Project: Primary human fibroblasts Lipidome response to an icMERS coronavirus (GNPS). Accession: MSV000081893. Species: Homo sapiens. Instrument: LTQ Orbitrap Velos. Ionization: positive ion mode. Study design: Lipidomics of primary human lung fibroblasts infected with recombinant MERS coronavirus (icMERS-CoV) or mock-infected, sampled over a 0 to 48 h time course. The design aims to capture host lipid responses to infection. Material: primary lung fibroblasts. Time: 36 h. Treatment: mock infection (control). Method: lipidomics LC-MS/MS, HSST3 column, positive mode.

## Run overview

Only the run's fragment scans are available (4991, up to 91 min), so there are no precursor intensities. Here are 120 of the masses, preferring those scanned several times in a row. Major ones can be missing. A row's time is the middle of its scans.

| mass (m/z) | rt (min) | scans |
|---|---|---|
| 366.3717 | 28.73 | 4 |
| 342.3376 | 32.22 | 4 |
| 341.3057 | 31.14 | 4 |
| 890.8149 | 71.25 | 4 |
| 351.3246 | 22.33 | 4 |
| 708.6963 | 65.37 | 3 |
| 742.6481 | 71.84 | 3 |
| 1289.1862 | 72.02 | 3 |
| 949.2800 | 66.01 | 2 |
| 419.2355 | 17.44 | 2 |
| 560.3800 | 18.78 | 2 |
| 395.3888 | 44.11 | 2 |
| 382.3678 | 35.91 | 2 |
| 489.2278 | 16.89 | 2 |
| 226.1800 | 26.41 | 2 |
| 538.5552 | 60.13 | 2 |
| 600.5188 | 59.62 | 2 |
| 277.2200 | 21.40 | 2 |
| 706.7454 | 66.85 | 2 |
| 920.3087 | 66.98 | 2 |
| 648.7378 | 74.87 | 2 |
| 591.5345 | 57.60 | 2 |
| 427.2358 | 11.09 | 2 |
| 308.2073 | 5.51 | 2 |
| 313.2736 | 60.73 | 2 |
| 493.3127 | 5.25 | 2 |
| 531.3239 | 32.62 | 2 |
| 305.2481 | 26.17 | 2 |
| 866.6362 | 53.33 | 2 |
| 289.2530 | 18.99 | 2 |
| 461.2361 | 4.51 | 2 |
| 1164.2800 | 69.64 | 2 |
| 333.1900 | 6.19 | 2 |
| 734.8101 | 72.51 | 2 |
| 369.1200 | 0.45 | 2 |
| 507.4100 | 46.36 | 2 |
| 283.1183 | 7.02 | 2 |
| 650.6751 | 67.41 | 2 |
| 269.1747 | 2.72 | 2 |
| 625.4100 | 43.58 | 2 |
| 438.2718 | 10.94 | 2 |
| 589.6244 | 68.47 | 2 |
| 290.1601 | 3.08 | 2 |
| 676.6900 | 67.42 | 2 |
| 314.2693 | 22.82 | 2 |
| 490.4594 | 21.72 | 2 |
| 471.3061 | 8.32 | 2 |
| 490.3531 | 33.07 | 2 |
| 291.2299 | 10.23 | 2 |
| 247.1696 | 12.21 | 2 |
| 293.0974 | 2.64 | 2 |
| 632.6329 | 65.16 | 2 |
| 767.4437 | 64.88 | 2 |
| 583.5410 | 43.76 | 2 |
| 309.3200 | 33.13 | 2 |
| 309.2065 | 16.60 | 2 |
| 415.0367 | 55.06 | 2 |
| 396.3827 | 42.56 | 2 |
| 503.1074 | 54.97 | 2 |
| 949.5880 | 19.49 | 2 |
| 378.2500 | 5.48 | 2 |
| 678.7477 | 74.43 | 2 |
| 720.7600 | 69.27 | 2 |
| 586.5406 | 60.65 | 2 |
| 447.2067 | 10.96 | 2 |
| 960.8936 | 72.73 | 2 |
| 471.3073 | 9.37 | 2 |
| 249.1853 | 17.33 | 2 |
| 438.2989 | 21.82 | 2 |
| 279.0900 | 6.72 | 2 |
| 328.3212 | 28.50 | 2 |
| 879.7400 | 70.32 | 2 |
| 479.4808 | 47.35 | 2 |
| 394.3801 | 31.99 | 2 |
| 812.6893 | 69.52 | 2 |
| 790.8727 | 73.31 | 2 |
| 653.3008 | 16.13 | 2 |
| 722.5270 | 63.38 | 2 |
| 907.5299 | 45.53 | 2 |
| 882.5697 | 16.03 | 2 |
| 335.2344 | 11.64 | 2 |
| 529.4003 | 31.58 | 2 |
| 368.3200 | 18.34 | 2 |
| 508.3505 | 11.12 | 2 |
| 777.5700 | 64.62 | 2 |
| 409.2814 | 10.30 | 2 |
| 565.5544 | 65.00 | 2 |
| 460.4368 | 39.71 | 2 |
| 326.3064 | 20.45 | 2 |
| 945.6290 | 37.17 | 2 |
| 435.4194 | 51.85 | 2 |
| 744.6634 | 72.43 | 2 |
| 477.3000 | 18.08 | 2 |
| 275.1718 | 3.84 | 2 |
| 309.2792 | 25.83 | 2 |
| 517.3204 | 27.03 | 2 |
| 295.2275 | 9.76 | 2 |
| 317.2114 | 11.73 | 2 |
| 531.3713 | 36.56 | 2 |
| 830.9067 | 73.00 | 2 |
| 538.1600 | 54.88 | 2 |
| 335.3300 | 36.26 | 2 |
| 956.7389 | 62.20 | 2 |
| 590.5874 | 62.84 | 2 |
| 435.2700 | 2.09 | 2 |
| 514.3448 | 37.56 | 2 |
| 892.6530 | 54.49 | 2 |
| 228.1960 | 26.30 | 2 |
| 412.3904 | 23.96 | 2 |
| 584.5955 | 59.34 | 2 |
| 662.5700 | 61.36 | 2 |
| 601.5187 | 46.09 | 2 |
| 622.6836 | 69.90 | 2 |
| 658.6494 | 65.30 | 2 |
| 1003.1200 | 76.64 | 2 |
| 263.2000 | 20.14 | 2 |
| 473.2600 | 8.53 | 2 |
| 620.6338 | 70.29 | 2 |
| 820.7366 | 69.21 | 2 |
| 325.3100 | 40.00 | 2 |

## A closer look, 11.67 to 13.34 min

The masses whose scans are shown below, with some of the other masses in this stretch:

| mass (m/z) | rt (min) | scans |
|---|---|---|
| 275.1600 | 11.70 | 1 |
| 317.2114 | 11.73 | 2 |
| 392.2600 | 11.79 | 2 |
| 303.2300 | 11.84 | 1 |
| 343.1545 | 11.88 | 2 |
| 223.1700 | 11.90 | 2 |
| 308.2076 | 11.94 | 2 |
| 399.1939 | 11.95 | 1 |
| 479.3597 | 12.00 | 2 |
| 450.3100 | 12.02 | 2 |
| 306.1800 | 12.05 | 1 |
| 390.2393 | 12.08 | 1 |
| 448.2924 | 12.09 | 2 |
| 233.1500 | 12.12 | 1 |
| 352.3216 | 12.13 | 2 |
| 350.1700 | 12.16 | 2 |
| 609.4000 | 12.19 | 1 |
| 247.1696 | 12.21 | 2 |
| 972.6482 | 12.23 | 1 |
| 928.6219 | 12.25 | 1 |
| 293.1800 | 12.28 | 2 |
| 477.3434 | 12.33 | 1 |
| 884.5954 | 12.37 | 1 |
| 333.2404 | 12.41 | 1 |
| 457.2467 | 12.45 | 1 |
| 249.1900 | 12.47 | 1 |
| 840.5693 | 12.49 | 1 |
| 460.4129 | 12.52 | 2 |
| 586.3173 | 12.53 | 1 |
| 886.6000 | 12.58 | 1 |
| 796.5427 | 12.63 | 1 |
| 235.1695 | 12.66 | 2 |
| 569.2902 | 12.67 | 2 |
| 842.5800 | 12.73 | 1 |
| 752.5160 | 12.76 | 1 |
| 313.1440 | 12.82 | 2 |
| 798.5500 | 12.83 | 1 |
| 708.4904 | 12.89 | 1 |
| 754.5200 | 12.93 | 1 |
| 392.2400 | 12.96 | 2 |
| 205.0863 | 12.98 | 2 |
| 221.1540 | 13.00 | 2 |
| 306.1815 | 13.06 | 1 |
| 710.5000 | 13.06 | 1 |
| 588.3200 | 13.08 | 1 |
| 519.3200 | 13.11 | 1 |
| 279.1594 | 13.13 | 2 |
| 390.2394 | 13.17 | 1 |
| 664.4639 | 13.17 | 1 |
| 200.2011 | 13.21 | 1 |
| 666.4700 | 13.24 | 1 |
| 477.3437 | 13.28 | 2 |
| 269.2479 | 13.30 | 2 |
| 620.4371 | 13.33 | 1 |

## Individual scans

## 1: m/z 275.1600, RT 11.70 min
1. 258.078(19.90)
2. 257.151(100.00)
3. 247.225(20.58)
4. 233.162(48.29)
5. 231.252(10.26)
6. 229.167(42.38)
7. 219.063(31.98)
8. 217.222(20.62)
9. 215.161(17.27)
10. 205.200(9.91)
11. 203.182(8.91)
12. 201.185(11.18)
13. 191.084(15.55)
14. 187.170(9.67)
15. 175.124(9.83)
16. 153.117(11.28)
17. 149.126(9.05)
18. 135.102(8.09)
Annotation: Neutral losses: H2O to 257.151. Formula candidates: C12H23N2O5+ 0.80. Top candidate: [M+H]+ of C12H22N2O5. Assuming C12H23N2O5+: assigned product ions: 257.151 C12H21N2O4+, 187.170 C11H23O2+, 135.102 C6H15O3+.

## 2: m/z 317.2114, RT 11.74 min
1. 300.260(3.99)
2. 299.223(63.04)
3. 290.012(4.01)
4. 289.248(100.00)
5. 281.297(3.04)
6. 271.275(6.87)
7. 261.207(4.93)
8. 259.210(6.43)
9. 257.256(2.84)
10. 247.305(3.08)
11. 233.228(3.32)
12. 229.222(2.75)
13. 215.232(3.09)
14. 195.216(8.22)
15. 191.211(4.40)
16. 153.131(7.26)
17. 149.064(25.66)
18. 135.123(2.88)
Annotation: Ion formula C20H29O3+; adduct and structure open. This scan alone may not settle the call. Much of the strong signal is not assigned to this ion.

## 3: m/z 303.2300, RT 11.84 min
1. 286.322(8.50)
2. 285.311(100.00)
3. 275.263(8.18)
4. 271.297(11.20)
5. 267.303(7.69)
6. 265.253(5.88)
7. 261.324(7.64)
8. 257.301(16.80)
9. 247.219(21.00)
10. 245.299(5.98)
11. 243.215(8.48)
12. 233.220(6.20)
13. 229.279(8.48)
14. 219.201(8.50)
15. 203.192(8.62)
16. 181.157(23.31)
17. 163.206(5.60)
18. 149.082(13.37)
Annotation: Ion formula C18H32NaO2+; adduct and structure open. This ion alone may not settle the call.

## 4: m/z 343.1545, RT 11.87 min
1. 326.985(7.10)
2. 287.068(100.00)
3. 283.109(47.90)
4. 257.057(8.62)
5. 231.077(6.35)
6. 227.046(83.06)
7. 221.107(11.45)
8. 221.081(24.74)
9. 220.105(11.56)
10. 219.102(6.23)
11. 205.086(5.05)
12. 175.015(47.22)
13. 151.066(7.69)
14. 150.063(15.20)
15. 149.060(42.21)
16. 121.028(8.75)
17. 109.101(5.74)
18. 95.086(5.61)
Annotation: Reads as calcium adduct ion (CaC14H27N2O5+). (p = 0.51)

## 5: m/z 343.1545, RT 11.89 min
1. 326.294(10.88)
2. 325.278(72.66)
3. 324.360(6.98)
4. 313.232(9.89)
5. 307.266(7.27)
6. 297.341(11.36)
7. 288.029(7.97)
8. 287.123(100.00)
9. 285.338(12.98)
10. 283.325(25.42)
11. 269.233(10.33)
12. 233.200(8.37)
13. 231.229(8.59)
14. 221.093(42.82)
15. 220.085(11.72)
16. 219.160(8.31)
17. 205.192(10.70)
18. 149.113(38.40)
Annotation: Best ion formula, uncertain: C20H23O5+. Much of the strong signal is not assigned to this ion.

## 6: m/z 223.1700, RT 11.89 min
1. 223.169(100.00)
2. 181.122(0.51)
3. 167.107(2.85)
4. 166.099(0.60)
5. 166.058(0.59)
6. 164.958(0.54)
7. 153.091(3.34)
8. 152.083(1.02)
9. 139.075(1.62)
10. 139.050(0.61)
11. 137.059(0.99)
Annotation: Ion C14H23O2+, likely [M+H]+ of C14H22O2; structure open. (p = 0.97).
Peak assignments:
137.059: C8H9O2+ (loss of C6H14)
139.075: C8H11O2+ (loss of C6H12)
152.083: C9H12O2+•
153.091: C9H13O2+ (loss of C5H10)
166.099: C10H14O2+•
167.107: C10H15O2+ (loss of C4H8)
181.122: C11H17O2+ (loss of C3H6)
223.169: C14H23O2+ precursor

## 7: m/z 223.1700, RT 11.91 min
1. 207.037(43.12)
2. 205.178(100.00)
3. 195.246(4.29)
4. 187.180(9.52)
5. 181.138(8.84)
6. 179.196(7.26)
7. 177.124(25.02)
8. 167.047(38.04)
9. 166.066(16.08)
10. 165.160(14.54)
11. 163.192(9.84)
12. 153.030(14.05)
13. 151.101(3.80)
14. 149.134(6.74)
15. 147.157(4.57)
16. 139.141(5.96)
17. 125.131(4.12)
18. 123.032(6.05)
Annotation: Ion formula C14H23O2+; adduct and structure open. This scan alone may not settle the call. Much of the strong signal is not assigned to this ion.

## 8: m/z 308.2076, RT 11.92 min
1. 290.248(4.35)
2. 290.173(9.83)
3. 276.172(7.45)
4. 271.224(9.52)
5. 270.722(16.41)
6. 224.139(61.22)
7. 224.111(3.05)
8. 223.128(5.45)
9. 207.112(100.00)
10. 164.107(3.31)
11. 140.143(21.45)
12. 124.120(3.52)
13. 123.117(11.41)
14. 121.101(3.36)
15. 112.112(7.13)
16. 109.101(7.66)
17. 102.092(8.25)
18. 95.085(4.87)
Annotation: By mass alone: 140.143 C9H18N+, 123.117 C9H15+, 112.112 C7H14N+, 109.101 C8H13+.

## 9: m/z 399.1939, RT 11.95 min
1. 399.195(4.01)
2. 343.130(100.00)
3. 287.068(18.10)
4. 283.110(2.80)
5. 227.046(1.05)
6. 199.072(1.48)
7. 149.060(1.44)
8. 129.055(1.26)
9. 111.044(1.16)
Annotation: Neutral losses: C4H8 to 343.130. Formula candidates: C20H32O6P+ 0.24.

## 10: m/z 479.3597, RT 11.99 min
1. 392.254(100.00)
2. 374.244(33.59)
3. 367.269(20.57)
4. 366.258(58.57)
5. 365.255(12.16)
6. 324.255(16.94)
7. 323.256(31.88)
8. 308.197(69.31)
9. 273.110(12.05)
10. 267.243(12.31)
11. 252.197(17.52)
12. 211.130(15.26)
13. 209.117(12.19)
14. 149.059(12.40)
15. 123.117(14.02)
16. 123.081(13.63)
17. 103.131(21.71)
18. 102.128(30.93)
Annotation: By mass alone: 123.117 C9H15+, 102.128 C6H16N+.

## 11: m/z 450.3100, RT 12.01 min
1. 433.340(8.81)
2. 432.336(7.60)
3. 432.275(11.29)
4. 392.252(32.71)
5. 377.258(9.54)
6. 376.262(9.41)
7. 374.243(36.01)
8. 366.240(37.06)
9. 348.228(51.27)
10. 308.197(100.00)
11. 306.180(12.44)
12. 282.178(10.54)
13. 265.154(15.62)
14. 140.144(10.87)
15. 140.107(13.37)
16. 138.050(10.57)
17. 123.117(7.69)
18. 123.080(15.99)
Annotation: By mass alone: 140.144 C9H18N+, 123.117 C9H15+.

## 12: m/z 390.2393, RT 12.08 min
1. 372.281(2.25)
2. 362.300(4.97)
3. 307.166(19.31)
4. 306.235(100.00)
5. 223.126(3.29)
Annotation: Best ion formula, uncertain: C21H32N3O4+. This scan alone may not settle the call. Much of the strong signal is not assigned to this ion.

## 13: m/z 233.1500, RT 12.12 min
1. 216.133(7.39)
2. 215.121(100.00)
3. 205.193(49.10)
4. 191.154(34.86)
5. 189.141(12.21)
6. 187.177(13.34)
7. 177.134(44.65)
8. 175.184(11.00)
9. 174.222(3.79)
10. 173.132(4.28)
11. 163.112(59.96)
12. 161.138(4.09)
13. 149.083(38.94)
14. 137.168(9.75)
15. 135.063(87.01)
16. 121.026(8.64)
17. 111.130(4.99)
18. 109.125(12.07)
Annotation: Best ion formula, uncertain: C13H22NaO2+. This ion alone may not settle the call. Much of the strong signal is not assigned to this ion.

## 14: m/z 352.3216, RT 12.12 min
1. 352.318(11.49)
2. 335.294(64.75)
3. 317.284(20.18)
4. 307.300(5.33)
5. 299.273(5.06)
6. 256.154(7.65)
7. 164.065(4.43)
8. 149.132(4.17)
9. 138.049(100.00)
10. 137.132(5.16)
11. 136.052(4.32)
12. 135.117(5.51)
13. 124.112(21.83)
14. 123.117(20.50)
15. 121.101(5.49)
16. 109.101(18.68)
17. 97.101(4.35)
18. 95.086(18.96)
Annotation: Best ion formula, uncertain: C22H42NO2+. (p = 0.86).
Peak assignments:
95.086: C7H11+
97.101: C7H13+
109.101: C8H13+
121.101: C9H13+
123.117: C9H15+
124.112: C8H14N+
135.117: C10H15+
137.132: C10H17+
149.132: C11H17+
299.273: C22H35+ (loss of 2 H2O + NH3)
307.300: C21H39O+ (loss of CH3NO)
317.284: C22H37O+ (loss of H2O + NH3)
335.294: C22H39O2+ (loss of NH3)
352.318: C22H42NO2+ precursor

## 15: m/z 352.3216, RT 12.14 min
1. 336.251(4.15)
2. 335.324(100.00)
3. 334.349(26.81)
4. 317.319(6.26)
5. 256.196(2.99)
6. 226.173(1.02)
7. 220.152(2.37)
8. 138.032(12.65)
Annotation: Best ion formula, uncertain: C22H42NO2+. This scan alone may not settle the call. Much of the strong signal is not assigned to this ion.

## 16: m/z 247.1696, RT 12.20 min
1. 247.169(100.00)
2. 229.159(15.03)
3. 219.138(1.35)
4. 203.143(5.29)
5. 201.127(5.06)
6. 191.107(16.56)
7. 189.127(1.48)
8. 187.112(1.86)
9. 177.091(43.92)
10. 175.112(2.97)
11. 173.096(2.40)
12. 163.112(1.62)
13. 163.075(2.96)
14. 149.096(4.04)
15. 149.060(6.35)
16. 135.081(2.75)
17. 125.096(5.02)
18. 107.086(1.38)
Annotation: Ion formula C16H23O2+; adduct and structure open. (p = 1.00).
Peak assignments:
125.096: C8H13O+ (loss of C8H10O)
135.081: C9H11O+ (loss of C7H12O)
149.060: C9H9O2+ (loss of C7H14)
149.096: C10H13O+ (loss of C6H10O)
163.075: C10H11O2+ (loss of C6H12)
173.096: C12H13O+ (loss of C4H10O)
175.112: C12H15O+ (loss of C4H8O)
177.091: C11H13O2+ (loss of C5H10)
187.112: C13H15O+ (loss of C3H8O)
191.107: C12H15O2+ (loss of C4H8)
201.127: C14H17O+ (loss of C2H6O)
203.143: C14H19O+ (loss of C2H4O)
229.159: C16H21O+ (loss of H2O)
247.169: C16H23O2+ precursor

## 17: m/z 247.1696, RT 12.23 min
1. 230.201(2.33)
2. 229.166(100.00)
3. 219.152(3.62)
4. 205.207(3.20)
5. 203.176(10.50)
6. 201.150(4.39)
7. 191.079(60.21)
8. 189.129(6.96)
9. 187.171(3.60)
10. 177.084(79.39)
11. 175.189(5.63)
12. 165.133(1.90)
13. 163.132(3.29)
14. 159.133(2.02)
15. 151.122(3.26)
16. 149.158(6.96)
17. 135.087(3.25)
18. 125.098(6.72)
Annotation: Ion formula C16H23O2+; adduct and structure open. This scan alone may not settle the call. Much of the strong signal is not assigned to this ion.

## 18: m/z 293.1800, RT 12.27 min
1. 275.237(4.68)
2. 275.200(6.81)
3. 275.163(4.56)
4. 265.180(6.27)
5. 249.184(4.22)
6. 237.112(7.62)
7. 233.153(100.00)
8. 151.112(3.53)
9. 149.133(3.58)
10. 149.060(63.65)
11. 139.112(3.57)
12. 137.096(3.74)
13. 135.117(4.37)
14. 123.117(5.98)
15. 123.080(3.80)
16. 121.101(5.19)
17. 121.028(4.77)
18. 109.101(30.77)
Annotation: By mass alone: 123.117 C9H15+, 109.101 C8H13+.

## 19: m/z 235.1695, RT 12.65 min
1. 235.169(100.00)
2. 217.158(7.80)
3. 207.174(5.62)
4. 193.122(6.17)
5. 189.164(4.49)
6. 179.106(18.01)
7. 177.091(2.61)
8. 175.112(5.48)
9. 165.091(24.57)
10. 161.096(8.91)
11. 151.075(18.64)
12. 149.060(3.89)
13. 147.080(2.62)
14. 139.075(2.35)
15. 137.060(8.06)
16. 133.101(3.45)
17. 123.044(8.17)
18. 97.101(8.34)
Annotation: Ion C15H23O2+, likely [M+H]+ of C15H22O2; structure open. (p = 0.94).
Peak assignments:
97.101: C7H13+ (loss of C8H10O2)
123.044: C7H7O2+ (loss of C8H16)
133.101: C10H13+ (loss of C5H10O2)
137.060: C8H9O2+ (loss of C7H14)
139.075: C8H11O2+ (loss of C7H12)
147.080: C10H11O+ (loss of C5H12O)
149.060: C9H9O2+ (loss of C6H14)
151.075: C9H11O2+ (loss of C6H12)
161.096: C11H13O+ (loss of C4H10O)
165.091: C10H13O2+ (loss of C5H10)
175.112: C12H15O+ (loss of C3H8O)
177.091: C11H13O2+ (loss of C4H10)
179.106: C11H15O2+ (loss of C4H8)
189.164: C14H21+ (loss of CH2O2)
193.122: C12H17O2+ (loss of C3H6)
207.174: C14H23O+ (loss of CO)
217.158: C15H21O+ (loss of H2O)
235.169: C15H23O2+ precursor

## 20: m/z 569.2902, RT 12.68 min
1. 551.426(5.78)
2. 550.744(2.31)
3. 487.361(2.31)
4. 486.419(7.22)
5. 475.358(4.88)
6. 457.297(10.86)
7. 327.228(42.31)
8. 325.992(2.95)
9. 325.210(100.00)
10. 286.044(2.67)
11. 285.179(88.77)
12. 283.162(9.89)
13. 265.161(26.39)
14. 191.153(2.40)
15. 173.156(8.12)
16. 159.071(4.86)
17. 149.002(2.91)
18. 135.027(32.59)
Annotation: Best ion formula, uncertain: C36H41O6+. This scan alone may not settle the call. Much of the strong signal is not assigned to this ion.

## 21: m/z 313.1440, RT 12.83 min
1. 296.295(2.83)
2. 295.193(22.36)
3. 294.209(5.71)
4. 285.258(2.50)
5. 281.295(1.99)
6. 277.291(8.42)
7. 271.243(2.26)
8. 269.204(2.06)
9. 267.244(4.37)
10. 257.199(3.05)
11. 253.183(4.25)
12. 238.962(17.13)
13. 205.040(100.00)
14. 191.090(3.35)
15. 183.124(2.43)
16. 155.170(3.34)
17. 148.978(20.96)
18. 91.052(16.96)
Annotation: Ion formula C19H21O4+; adduct and structure open. This scan alone may not settle the call. Much of the strong signal is not assigned to this ion.

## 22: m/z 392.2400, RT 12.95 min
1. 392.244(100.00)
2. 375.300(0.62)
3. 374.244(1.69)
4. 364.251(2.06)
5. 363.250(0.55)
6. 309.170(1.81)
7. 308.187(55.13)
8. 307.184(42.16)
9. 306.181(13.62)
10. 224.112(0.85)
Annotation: Formula candidates: C17H34N3O7+ 0.16.

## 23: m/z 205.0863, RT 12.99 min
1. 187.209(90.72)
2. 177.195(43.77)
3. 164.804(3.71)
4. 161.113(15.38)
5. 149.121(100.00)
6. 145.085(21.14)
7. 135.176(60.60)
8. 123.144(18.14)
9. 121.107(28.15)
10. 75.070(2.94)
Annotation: Best ion formula, uncertain: C12H13O3+. This scan alone may not settle the call. Much of the strong signal is not assigned to this ion.

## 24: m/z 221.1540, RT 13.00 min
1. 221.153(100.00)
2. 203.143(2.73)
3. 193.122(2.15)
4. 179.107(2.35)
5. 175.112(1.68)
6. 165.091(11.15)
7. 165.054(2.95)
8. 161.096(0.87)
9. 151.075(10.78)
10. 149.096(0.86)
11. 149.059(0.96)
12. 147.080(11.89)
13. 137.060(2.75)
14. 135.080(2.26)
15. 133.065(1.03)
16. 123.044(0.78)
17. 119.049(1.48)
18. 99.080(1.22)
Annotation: Ion formula C14H21O2+; adduct and structure open. (p = 1.00).
Peak assignments:
99.080: C6H11O+ (loss of C8H10O)
119.049: C8H7O+ (loss of C6H14O)
123.044: C7H7O2+ (loss of C7H14)
133.065: C9H9O+ (loss of C5H12O)
135.080: C9H11O+ (loss of C5H10O)
137.060: C8H9O2+ (loss of C6H12)
147.080: C10H11O+ (loss of C4H10O)
149.059: C9H9O2+ (loss of C5H12)
149.096: C10H13O+ (loss of C4H8O)
151.075: C9H11O2+ (loss of C5H10)
161.096: C11H13O+ (loss of C3H8O)
165.091: C10H13O2+ (loss of C4H8)
175.112: C12H15O+ (loss of C2H6O)
179.107: C11H15O2+ (loss of C3H6)
193.122: C12H17O2+ (loss of C2H4)
203.143: C14H19O+ (loss of H2O)
221.153: C14H21O2+ precursor

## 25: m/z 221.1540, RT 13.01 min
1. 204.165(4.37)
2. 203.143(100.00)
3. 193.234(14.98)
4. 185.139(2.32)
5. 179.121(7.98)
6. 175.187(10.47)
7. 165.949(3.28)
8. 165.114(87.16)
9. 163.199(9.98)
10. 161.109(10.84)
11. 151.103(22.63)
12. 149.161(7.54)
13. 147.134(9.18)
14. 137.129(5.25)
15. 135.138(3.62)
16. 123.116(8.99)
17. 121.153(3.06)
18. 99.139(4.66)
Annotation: Best ion formula, uncertain: C14H21O2+. Much of the strong signal is not assigned to this ion.

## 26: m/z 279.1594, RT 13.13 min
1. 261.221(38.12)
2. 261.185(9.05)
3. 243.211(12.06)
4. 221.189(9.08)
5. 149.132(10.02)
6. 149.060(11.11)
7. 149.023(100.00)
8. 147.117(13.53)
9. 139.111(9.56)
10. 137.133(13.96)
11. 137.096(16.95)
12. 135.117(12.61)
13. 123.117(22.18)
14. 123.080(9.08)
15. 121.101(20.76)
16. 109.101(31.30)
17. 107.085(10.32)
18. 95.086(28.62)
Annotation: Ion C16H23O4+, likely [M+H]+ of C16H22O4; structure open. (p = 0.95). Class: Benzene and substituted derivatives.
Structure candidates for C16H22O4 [M+H]+, most likely first:
Dibutyl phthalate, CCCCOC(=O)c1ccccc1C(=O)OCCCC, p=0.20
Diisobutyl phthalate, CC(C)COC(=O)c1ccccc1C(=O)OCC(C)C, p=0.11
MEHP, CCCCC(CC)COC(=O)c1ccccc1C(=O)O, p=0.06
Octyl hydrogen phthalate, CCCCCCCCOC(=O)c1ccccc1C(=O)O, p=0.04
none of these, p=0.59
Peak assignments:
95.086: C7H11+ (loss of C9H12O4)
107.085: C8H11+ (loss of C8H12O4)
109.101: C8H13+ (loss of C8H10O4)
121.101: C9H13+ (loss of C7H10O4)
123.080: C8H11O+ (loss of C8H12O3)
123.117: C9H15+ (loss of C7H8O4)
135.117: C10H15+ (loss of C6H8O4)
137.096: C9H13O+ (loss of C7H10O3)
137.133: C10H17+ (loss of C6H6O4)
139.111: C9H15O+ (loss of C7H8O3)
147.117: C11H15+ (loss of C5H8O4)
149.023: C8H5O3+ (loss of C8H18O)
149.060: C9H9O2+ (loss of C7H14O2)
149.132: C11H17+ (loss of C5H6O4)

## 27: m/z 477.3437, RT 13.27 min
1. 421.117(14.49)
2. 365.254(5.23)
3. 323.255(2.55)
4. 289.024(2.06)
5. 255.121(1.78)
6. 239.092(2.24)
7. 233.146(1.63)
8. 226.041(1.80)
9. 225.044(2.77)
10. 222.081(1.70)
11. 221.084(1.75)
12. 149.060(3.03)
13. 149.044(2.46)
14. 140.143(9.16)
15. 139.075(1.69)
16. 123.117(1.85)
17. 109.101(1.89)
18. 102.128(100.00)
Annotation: By mass alone: 140.143 C9H18N+, 102.128 C6H16N+.

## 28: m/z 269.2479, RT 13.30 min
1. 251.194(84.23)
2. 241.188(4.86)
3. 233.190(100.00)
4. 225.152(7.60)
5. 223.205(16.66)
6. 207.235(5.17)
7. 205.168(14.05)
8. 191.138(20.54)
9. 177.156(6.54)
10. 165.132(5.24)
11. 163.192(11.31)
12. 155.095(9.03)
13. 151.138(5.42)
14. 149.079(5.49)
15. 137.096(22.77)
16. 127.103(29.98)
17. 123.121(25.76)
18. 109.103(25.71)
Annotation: Ion formula C17H33O2+; adduct and structure open. This scan alone may not settle the call. Much of the strong signal is not assigned to this ion.

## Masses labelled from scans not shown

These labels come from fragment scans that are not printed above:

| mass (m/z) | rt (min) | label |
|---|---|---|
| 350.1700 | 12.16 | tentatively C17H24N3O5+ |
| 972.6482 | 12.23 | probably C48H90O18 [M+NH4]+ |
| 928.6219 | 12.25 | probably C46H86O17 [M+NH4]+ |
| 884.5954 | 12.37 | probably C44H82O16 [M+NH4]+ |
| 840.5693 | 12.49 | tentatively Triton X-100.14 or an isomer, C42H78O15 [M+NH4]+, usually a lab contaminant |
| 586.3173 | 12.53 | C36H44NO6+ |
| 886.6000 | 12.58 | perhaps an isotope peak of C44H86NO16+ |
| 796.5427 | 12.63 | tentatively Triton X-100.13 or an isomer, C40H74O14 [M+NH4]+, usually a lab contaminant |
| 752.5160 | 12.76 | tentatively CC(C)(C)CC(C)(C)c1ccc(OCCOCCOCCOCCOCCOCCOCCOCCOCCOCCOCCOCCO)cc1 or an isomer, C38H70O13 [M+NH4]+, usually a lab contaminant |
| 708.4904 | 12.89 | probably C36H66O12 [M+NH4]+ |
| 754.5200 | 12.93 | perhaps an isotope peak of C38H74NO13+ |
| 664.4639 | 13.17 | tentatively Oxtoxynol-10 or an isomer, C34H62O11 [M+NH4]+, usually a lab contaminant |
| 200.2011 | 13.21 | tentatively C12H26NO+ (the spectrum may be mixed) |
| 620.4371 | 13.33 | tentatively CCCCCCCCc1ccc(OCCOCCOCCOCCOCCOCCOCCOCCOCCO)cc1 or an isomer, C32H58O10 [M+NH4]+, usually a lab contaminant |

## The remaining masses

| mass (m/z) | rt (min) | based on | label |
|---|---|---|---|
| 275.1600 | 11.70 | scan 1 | not assigned |
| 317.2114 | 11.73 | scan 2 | probably C20H29O3+ (the spectrum may be mixed) |
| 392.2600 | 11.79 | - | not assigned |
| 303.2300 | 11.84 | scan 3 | probably C18H32NaO2+ |
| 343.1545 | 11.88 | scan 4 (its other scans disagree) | probably a calcium adduct ion |
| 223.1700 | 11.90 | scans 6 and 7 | probably C14H22O2 [M+H]+ |
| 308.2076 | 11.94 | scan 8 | not assigned |
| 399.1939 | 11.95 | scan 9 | not assigned |
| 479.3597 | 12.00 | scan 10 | not assigned |
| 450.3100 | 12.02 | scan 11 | not assigned |
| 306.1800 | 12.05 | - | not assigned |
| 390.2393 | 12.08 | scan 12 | tentatively C21H32N3O4+ (the spectrum may be mixed) |
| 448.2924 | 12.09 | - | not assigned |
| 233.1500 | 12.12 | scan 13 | tentatively C13H22NaO2+ (the spectrum may be mixed) |
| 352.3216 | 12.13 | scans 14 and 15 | tentatively C22H42NO2+ |
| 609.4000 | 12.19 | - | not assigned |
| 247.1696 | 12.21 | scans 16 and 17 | C16H23O2+ |
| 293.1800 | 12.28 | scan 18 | not assigned |
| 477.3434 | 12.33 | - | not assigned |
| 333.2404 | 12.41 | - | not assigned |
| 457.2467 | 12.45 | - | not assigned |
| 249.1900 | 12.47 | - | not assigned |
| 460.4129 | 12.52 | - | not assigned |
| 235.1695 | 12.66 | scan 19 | probably C15H22O2 [M+H]+ |
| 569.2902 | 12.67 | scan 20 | tentatively C36H41O6+ (the spectrum may be mixed) |
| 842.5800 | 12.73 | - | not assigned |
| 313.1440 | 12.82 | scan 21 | probably C19H21O4+ (the spectrum may be mixed) |
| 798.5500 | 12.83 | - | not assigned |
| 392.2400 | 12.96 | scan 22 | not assigned |
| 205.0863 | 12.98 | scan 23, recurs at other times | tentatively C12H13O3+ (the spectrum may be mixed) (perhaps background, or a peak's tail) |
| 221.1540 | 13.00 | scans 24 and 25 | C14H21O2+ |
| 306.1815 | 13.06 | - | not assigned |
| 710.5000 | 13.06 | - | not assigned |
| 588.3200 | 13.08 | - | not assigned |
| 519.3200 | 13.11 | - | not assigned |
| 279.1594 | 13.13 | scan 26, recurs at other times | probably C16H22O4 [M+H]+ (perhaps background, or a peak's tail) |
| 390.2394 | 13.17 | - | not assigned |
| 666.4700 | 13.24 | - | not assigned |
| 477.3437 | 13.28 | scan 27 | not assigned |
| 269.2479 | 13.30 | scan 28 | probably C17H33O2+ (the spectrum may be mixed) |